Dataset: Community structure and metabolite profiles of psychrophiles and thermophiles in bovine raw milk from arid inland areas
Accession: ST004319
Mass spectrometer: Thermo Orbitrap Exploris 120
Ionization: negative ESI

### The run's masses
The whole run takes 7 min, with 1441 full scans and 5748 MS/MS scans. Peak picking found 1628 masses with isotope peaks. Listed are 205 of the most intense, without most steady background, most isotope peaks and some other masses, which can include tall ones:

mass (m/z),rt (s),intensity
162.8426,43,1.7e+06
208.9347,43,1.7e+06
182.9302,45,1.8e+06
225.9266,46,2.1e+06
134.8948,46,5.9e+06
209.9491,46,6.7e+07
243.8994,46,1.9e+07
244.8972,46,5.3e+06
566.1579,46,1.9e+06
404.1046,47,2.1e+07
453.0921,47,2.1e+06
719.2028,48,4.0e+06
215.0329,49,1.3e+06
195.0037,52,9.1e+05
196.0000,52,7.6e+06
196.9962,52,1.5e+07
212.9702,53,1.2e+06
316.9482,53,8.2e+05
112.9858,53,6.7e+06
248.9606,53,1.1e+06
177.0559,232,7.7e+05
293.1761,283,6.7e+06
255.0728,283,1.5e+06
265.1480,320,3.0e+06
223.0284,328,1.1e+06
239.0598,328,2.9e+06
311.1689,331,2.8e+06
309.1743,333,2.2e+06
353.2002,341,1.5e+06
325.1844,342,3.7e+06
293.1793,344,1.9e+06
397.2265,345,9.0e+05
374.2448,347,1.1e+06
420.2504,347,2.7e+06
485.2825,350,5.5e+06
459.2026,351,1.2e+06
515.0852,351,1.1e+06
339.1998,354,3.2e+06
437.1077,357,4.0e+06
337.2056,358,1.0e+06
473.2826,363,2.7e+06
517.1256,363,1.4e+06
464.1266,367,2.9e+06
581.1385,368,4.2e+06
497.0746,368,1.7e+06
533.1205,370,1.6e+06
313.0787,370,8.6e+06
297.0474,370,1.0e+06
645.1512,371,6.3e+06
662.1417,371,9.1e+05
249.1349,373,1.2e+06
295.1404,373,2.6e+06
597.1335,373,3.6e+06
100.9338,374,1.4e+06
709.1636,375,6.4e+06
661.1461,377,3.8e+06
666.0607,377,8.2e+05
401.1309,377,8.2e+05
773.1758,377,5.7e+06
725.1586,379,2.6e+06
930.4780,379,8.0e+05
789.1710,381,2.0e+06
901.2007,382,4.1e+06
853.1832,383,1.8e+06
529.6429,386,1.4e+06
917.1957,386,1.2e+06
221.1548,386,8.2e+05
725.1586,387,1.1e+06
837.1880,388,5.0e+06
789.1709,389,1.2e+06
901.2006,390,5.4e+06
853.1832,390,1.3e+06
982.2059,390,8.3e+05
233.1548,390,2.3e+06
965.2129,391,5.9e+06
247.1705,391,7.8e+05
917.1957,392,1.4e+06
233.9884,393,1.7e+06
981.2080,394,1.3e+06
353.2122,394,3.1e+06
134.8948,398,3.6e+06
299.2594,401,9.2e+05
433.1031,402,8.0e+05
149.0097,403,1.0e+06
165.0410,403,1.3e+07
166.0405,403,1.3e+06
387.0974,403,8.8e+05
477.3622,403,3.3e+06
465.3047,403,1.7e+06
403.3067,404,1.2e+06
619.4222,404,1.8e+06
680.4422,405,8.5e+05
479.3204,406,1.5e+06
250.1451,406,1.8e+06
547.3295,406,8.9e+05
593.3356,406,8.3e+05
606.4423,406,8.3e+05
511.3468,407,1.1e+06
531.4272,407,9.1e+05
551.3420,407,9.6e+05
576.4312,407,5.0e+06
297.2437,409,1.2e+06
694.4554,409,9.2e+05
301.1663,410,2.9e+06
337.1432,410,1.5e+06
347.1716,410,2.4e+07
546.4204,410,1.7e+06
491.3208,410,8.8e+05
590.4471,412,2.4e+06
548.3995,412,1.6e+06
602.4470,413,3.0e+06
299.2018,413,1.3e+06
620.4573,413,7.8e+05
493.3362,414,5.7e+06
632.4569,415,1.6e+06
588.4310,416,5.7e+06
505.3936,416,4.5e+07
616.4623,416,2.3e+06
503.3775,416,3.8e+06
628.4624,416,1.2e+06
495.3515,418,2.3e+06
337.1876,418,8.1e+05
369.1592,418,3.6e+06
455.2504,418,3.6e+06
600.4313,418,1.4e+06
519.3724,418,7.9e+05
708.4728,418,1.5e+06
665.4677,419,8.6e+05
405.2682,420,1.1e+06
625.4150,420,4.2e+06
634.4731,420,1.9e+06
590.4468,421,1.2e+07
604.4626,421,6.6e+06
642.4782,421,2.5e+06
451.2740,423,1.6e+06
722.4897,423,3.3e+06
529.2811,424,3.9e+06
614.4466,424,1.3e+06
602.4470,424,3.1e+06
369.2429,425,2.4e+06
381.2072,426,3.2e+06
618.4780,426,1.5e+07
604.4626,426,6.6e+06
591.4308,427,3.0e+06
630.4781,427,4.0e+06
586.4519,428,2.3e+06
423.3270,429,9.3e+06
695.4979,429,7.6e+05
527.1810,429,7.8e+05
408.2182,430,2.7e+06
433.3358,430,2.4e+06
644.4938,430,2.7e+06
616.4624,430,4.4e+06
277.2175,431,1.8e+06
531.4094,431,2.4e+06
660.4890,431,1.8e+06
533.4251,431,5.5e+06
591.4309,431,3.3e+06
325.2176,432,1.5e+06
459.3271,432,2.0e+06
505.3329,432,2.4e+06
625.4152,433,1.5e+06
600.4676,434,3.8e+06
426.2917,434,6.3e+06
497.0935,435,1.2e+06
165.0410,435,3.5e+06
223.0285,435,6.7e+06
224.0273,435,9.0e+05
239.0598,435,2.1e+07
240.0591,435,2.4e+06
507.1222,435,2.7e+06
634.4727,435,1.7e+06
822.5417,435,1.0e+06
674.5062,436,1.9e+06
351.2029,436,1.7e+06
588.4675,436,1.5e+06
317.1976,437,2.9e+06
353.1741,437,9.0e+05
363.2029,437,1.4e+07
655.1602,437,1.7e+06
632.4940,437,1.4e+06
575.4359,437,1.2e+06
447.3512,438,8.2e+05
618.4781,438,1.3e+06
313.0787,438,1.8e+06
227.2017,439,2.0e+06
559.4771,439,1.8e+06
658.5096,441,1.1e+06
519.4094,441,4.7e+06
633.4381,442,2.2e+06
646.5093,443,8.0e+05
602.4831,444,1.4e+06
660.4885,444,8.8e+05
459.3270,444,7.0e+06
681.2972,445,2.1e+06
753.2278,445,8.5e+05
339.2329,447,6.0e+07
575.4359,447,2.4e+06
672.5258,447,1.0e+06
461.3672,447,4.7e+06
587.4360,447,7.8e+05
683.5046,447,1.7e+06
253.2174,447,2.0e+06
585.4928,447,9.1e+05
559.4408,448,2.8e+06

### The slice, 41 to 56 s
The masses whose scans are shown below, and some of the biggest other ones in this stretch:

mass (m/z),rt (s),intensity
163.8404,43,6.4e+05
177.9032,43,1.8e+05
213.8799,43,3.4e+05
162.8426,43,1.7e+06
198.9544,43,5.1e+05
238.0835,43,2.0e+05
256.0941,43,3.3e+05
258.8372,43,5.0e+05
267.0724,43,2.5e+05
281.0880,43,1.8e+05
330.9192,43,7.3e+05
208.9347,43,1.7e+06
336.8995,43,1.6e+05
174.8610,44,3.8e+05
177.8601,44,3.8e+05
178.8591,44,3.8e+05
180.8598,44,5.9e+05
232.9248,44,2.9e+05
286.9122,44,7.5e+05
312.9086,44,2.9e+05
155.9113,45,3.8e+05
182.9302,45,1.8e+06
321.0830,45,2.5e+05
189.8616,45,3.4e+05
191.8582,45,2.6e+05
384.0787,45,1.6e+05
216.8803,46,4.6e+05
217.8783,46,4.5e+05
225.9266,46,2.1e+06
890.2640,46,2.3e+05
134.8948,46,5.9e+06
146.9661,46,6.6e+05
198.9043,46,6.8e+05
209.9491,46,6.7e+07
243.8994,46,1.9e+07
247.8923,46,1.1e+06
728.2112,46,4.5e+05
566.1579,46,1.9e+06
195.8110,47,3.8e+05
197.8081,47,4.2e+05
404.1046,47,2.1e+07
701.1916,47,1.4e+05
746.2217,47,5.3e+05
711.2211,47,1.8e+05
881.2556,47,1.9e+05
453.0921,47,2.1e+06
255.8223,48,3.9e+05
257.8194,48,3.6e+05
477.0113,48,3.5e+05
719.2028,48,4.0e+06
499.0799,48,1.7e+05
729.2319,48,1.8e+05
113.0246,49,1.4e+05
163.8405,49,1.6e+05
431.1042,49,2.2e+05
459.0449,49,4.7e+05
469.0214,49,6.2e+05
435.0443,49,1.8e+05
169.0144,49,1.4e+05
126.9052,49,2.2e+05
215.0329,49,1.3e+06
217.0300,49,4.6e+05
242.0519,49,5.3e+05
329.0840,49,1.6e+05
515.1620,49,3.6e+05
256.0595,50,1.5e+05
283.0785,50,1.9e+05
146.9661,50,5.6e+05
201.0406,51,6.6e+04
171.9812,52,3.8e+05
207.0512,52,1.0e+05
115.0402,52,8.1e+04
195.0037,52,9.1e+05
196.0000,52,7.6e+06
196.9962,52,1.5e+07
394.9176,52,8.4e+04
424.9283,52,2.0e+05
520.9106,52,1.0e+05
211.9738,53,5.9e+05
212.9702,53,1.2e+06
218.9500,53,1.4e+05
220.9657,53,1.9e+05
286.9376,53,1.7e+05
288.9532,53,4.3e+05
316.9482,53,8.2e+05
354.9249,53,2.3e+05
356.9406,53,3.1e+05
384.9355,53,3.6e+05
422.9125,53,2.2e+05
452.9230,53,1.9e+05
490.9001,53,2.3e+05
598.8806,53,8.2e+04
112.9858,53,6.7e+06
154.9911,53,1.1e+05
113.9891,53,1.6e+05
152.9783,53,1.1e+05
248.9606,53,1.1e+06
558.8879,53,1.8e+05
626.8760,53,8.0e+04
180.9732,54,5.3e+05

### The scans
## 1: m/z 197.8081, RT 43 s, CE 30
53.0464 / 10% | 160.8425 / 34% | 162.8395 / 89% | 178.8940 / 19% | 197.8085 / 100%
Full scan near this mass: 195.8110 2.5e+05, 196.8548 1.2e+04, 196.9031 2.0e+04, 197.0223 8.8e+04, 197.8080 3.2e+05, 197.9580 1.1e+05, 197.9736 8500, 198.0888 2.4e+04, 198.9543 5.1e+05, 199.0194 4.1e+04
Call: Reads as inorganic or metal-containing ion. This scan alone may not settle the call.

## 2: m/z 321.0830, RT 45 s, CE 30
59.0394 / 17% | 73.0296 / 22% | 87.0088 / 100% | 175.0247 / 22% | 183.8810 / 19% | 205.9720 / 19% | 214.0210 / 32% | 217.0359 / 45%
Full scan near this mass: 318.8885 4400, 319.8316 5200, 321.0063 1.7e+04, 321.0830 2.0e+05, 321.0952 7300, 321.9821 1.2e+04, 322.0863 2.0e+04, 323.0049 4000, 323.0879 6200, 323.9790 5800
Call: Precursor loses C6H10O4 to 175.0247. Likely formula C12H18O10 ([M-H]-, ion C12H17O10-). This scan alone may not settle the call.
Structure candidates for C12H18O10 [M-H]-, most likely first: Lepidimoic acid, CC1OC(O)C(OC2OC(C(=O)O)=CC(O)C2O)C(O)C1O 17%; CC(O)C(O)C(O)C(C=O)OC1OC(C(=O)O)=CC(O)C1O 5%; CC(O)C1OC(O)C(OC2OC(C(=O)O)=CC(O)C2O)C1O 5%; O=C1OC(C(O)CO)C(O)=C1OC1OC(CO)C(O)CC1O 3%; none of these 70%

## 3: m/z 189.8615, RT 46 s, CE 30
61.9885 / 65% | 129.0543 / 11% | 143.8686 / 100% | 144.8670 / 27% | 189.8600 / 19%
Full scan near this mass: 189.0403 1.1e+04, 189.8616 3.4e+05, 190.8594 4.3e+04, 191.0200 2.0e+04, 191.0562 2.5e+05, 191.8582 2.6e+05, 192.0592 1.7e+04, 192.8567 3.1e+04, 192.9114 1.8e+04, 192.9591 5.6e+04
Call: Reads as inorganic or metal-containing ion.

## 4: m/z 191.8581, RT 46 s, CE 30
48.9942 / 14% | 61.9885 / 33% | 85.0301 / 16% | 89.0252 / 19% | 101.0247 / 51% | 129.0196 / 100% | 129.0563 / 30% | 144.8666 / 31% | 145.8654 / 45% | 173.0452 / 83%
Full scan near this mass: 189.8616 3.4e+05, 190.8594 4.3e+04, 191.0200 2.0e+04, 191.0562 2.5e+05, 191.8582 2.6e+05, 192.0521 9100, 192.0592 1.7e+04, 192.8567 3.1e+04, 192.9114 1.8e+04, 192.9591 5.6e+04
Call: No annotation.

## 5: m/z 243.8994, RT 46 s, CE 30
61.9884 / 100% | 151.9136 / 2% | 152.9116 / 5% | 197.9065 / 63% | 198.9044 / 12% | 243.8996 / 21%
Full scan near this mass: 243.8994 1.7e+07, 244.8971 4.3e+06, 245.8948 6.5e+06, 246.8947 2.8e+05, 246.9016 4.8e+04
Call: Reads as inorganic or metal-containing ion.

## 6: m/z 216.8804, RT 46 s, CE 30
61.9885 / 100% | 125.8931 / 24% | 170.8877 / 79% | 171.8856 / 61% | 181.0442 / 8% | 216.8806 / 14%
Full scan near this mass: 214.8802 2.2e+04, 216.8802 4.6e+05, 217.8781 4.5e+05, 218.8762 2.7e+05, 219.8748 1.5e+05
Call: Reads as inorganic or metal-containing ion.

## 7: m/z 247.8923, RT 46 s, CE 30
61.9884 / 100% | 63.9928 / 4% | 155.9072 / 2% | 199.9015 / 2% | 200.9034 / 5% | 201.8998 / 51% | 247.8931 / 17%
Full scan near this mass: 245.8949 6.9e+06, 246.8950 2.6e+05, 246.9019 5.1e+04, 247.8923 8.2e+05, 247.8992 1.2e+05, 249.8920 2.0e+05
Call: Reads as inorganic or metal-containing ion.

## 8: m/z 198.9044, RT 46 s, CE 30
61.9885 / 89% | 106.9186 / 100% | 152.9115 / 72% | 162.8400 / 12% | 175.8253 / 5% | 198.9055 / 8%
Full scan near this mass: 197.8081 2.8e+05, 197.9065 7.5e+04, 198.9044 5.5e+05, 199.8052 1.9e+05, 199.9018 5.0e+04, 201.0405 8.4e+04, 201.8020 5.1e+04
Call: Reads as inorganic or metal-containing ion.

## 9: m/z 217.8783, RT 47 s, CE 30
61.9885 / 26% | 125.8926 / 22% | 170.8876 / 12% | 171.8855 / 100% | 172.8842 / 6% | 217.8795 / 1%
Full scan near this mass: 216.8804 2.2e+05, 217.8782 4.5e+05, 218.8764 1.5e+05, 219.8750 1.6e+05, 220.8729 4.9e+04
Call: Reads as inorganic or metal-containing ion.

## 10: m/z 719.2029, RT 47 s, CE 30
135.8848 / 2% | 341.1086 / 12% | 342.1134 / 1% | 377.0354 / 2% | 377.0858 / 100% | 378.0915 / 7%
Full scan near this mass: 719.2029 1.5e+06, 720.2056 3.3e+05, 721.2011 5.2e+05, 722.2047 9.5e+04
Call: Ranked ion formulas (unconfirmed): C34H39O15S- 0.11; C37H36ClN2O11- 0.08.

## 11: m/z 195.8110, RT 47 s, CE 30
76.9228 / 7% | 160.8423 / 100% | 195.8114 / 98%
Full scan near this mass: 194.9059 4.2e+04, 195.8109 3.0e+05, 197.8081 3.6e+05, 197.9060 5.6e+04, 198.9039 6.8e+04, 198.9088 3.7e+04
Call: Reads as inorganic or metal-containing ion. This scan alone may not settle the call.

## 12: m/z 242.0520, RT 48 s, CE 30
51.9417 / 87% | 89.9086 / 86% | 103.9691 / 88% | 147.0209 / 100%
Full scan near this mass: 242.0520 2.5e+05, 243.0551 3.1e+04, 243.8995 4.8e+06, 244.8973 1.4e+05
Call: Reads as inorganic or metal-containing ion.

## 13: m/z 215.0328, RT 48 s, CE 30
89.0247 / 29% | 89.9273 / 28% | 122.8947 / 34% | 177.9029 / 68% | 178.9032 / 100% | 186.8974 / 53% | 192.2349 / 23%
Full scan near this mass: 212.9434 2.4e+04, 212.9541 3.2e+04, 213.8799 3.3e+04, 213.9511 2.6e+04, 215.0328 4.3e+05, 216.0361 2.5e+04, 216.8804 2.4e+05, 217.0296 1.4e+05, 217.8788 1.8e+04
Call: Reads as inorganic or metal-containing ion.

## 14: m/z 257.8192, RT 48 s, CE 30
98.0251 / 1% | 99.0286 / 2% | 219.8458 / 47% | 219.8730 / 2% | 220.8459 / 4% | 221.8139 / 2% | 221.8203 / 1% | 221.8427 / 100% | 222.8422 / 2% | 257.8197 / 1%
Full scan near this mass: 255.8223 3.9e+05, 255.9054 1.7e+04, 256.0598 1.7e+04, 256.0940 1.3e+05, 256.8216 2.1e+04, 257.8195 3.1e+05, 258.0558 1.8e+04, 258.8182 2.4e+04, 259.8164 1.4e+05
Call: Reads as inorganic or metal-containing ion.

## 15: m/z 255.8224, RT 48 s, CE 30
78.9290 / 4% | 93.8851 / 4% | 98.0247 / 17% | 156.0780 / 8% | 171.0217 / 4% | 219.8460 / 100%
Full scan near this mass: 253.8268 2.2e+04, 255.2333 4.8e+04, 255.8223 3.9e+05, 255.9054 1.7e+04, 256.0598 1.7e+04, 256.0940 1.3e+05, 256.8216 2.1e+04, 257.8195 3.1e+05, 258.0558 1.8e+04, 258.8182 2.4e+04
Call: Reads as inorganic or metal-containing ion.

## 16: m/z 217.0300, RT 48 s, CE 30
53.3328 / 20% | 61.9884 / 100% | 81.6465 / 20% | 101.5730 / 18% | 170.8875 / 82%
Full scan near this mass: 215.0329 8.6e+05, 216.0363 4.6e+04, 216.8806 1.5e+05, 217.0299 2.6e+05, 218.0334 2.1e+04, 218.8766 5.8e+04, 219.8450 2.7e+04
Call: Ion formula probably C5H12O7P-. What was isolated is the M+2 isotope of that ion.

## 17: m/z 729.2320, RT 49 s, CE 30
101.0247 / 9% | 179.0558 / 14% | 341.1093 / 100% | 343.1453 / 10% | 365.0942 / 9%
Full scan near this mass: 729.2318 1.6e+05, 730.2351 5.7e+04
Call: Ranked ion formulas (unconfirmed): C38H37N2O13- 0.39.

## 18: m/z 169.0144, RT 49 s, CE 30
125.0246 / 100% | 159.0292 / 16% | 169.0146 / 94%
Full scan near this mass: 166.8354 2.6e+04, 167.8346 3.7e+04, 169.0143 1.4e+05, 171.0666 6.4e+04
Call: Precursor loses CO2 to 125.0246. Likely formula C7H6O5 ([M-H]-, ion C7H5O5-). This scan alone may not settle the call.

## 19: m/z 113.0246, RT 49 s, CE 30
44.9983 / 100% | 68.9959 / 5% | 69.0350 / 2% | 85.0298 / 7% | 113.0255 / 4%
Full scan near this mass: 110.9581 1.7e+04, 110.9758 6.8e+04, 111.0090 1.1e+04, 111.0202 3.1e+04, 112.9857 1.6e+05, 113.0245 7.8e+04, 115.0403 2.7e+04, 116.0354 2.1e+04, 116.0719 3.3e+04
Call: Likely formula C5H6O3 ([M-H]-, ion C5H5O3-). The spectrum may be mixed.
Structure candidates for C5H6O3 [M-H]-, most likely first: 2-oxopent-4-enoate, C=CCC(=O)C(=O)O 13%; 3-methyl-2-oxobut-3-enoic acid, C=C(C)C(=O)C(=O)O 6%; none of these 81%

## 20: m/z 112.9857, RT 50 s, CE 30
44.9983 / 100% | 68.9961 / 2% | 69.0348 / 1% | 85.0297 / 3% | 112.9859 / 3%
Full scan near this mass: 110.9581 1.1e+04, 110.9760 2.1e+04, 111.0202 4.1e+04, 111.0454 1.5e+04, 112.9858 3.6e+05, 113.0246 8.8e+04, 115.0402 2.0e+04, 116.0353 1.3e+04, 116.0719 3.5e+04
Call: Ion formula probably C2F3O2-. Much of the strong signal is not assigned to this ion.

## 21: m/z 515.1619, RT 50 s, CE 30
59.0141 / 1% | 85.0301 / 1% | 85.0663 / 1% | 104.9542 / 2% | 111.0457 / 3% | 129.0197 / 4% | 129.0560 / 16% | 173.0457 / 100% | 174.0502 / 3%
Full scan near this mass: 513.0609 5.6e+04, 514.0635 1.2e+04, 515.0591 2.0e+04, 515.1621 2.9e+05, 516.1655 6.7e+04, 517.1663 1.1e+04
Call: Ranked ion formulas (unconfirmed): C19H31O16- 0.82.

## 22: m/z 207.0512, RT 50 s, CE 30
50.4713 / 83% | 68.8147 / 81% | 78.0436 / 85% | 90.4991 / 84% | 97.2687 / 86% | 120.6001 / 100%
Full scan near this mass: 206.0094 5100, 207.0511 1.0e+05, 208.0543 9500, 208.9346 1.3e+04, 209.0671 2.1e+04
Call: The ion is C7H11O7-. This scan alone may not settle the call. Much of the strong signal is not assigned to this ion.

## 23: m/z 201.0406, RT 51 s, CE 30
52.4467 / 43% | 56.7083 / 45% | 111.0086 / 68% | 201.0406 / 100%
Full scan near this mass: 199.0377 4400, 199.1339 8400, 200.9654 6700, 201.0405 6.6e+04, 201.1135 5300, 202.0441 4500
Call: The ion is C8H9O6-. This scan alone may not settle the call.

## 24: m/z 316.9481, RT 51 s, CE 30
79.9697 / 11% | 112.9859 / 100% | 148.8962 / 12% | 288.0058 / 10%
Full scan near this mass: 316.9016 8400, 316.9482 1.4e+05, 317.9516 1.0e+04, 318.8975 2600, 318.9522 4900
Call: Reads as inorganic or metal-containing ion.

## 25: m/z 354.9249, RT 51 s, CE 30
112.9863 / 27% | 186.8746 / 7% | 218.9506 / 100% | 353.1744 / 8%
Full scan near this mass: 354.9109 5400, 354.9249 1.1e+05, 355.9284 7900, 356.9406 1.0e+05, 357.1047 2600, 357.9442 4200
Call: Reads as inorganic or metal-containing ion.

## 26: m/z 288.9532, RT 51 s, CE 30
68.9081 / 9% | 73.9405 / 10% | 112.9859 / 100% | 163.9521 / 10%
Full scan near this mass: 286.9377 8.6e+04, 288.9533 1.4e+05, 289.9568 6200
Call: Reads as inorganic or metal-containing ion.

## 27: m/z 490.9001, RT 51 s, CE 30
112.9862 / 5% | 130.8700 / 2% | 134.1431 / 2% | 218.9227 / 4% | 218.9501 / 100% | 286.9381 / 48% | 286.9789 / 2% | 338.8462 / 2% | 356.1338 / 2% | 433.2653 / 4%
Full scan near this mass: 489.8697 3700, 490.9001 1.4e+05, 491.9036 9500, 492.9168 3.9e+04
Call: Reads as inorganic or metal-containing ion.

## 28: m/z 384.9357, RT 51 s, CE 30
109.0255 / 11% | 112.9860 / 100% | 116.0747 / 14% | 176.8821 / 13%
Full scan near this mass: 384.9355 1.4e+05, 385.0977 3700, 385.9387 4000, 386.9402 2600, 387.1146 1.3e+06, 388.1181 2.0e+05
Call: Reads as inorganic or metal-containing ion.

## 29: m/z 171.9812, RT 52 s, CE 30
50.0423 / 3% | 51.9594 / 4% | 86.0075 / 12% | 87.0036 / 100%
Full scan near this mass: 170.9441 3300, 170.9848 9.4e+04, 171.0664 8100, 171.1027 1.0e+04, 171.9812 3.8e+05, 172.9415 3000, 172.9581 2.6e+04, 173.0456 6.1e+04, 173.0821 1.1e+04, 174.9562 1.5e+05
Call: Ion formula probably C6H3ClNO3-. Much of the strong signal is not assigned to this ion.

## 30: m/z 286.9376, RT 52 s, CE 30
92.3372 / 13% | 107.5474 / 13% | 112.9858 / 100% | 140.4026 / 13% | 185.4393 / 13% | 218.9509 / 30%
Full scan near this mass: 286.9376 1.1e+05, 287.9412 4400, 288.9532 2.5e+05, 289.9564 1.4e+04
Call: Reads as inorganic or metal-containing ion. This scan alone may not settle the call.

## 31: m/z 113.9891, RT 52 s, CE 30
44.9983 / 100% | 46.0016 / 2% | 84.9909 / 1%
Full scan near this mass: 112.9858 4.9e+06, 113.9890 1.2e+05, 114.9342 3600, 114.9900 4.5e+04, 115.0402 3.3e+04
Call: Ion formula probably C2F3O2-. What was isolated is the M+1 isotope of that ion.

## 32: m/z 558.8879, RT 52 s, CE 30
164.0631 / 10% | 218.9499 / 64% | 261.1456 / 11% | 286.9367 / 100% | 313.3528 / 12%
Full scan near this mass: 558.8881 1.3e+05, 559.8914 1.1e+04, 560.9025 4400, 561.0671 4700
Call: Reads as inorganic or metal-containing ion.

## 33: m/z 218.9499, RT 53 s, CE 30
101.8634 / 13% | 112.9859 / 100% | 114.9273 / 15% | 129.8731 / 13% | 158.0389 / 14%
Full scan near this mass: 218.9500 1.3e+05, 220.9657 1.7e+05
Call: Reads as inorganic or metal-containing ion.

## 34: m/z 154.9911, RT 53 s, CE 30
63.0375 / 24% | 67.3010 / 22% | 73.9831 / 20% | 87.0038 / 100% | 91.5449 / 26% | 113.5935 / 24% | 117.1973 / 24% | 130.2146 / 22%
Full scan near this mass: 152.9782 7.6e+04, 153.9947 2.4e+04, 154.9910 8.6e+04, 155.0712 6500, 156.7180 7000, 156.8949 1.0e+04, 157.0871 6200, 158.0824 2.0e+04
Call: Ion formula probably C7H4ClO2-. Much of the strong signal is not assigned to this ion.

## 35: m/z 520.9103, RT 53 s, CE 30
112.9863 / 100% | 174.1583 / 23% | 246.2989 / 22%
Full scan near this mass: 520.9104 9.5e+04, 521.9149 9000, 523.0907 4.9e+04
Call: Reads as inorganic or metal-containing ion. This scan alone may not settle the call.

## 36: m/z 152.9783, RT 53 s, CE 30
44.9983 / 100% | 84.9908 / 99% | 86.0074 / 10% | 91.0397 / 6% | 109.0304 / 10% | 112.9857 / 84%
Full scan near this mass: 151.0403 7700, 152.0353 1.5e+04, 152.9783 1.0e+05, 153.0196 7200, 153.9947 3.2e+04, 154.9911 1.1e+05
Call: Reads as salt cluster ion (C2HO3F3Na-).

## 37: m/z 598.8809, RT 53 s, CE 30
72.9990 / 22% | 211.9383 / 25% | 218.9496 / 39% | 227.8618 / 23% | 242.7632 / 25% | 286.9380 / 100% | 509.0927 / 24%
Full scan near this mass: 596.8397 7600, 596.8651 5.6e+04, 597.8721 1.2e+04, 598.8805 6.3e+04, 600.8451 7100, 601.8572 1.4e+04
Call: Reads as inorganic or metal-containing ion.

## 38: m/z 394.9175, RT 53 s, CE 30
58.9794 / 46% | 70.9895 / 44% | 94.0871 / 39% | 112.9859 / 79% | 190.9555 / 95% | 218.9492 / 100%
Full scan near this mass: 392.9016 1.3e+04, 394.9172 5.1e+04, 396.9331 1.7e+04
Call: Reads as inorganic or metal-containing ion.

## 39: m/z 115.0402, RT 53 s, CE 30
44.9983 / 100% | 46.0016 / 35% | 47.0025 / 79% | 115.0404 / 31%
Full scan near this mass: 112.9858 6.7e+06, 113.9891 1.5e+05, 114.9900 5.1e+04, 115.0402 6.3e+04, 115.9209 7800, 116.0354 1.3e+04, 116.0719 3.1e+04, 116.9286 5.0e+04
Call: The ion is C5H7O3-.

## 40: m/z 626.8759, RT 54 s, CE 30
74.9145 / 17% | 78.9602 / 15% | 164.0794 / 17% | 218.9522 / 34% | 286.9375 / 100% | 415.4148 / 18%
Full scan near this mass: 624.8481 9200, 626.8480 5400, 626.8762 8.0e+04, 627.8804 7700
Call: Reads as inorganic or metal-containing ion.

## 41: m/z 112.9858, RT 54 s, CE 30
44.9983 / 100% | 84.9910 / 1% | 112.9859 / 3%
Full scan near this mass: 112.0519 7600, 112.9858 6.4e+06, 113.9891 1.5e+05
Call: Ion formula probably C2F3O2-. Much of the strong signal is not assigned to this ion.

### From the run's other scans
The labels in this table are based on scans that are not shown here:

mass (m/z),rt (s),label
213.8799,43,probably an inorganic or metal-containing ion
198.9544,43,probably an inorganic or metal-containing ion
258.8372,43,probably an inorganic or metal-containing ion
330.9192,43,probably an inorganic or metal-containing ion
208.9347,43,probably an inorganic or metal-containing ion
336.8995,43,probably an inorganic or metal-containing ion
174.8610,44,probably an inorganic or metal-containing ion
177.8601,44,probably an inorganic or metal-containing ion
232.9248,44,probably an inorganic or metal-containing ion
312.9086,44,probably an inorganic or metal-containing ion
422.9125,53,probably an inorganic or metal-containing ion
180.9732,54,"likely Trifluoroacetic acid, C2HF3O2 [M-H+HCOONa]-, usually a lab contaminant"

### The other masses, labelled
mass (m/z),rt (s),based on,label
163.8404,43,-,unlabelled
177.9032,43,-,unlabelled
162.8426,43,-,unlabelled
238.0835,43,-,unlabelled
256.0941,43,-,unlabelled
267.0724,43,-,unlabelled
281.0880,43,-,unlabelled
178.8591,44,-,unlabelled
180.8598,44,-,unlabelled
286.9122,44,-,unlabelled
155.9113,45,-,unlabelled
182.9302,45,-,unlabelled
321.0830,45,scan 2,probably C12H18O10 [M-H]-
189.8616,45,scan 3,probably an inorganic or metal-containing ion
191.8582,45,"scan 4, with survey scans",probably an isotope peak of 189.8616
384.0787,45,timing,probably [M+NO3]- of the molecule that gives 321.0830 (C12H18O10)
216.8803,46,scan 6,probably an inorganic or metal-containing ion
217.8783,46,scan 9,probably an inorganic or metal-containing ion
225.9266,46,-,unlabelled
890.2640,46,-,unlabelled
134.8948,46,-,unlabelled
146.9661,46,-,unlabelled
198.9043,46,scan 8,probably an inorganic or metal-containing ion
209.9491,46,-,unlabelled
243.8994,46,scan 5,probably an inorganic or metal-containing ion
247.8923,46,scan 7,probably an inorganic or metal-containing ion
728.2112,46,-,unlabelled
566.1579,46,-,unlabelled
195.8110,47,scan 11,probably an inorganic or metal-containing ion
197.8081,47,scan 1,probably an inorganic or metal-containing ion
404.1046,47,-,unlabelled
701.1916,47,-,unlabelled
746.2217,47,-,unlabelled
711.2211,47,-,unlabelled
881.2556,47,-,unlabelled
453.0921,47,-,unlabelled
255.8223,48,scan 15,probably an inorganic or metal-containing ion
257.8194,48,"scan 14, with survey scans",probably an isotope peak of 255.8223
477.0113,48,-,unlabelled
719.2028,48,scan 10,unlabelled
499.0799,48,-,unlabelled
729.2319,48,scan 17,unlabelled
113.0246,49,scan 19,probably C5H6O3 [M-H]- (the spectrum may be mixed)
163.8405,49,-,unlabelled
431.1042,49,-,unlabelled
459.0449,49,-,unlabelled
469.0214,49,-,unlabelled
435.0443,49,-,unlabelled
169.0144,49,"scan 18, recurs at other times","probably C7H6O5 [M-H]- (perhaps background, or a peak's tail)"
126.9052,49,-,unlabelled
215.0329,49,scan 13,probably an inorganic or metal-containing ion
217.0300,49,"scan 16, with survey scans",probably an isotope peak of 215.0329
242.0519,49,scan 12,probably an inorganic or metal-containing ion
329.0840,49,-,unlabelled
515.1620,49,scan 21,unlabelled
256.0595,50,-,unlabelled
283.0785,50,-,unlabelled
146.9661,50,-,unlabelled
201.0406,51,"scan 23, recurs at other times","probably C8H9O6- (perhaps background, or a peak's tail)"
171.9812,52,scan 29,tentatively C6H3ClNO3- (the spectrum may be mixed)
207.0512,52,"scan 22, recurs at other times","probably C7H11O7- (the spectrum may be mixed) (perhaps background, or a peak's tail)"
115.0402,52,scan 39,probably C5H7O3-
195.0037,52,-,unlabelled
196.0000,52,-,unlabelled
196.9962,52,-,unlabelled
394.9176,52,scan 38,probably an inorganic or metal-containing ion
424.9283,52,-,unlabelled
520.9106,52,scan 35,probably an inorganic or metal-containing ion
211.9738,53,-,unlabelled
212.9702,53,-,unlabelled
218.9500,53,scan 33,probably an inorganic or metal-containing ion
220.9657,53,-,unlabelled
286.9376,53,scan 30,probably an inorganic or metal-containing ion
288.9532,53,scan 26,probably an inorganic or metal-containing ion
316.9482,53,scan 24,probably an inorganic or metal-containing ion
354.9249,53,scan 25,probably an inorganic or metal-containing ion
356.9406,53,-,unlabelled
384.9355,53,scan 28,probably an inorganic or metal-containing ion
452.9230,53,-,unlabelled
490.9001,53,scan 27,probably an inorganic or metal-containing ion
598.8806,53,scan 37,probably an inorganic or metal-containing ion
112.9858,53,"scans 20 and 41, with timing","probably [M-H]- of the molecule that gives 180.9732 (likely Trifluoroacetic acid), usually a lab contaminant"
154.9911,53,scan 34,tentatively C7H4ClO2- (the spectrum may be mixed)
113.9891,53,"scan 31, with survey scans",probably an isotope peak of 112.9858
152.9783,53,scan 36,probably a salt cluster ion
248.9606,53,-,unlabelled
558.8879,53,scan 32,probably an inorganic or metal-containing ion
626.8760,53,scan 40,probably an inorganic or metal-containing ion

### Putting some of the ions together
- At 45 s, 2 masses probably come from one molecule, C12H18O10: 321.0830 [M-H]- and 384.0787 [M+NO3]-.
- At 54 s, 2 masses probably come from one molecule, likely Trifluoroacetic acid (C2HF3O2), usually a lab contaminant: 180.9732 [M-H+HCOONa]- and 112.9858 [M-H]-.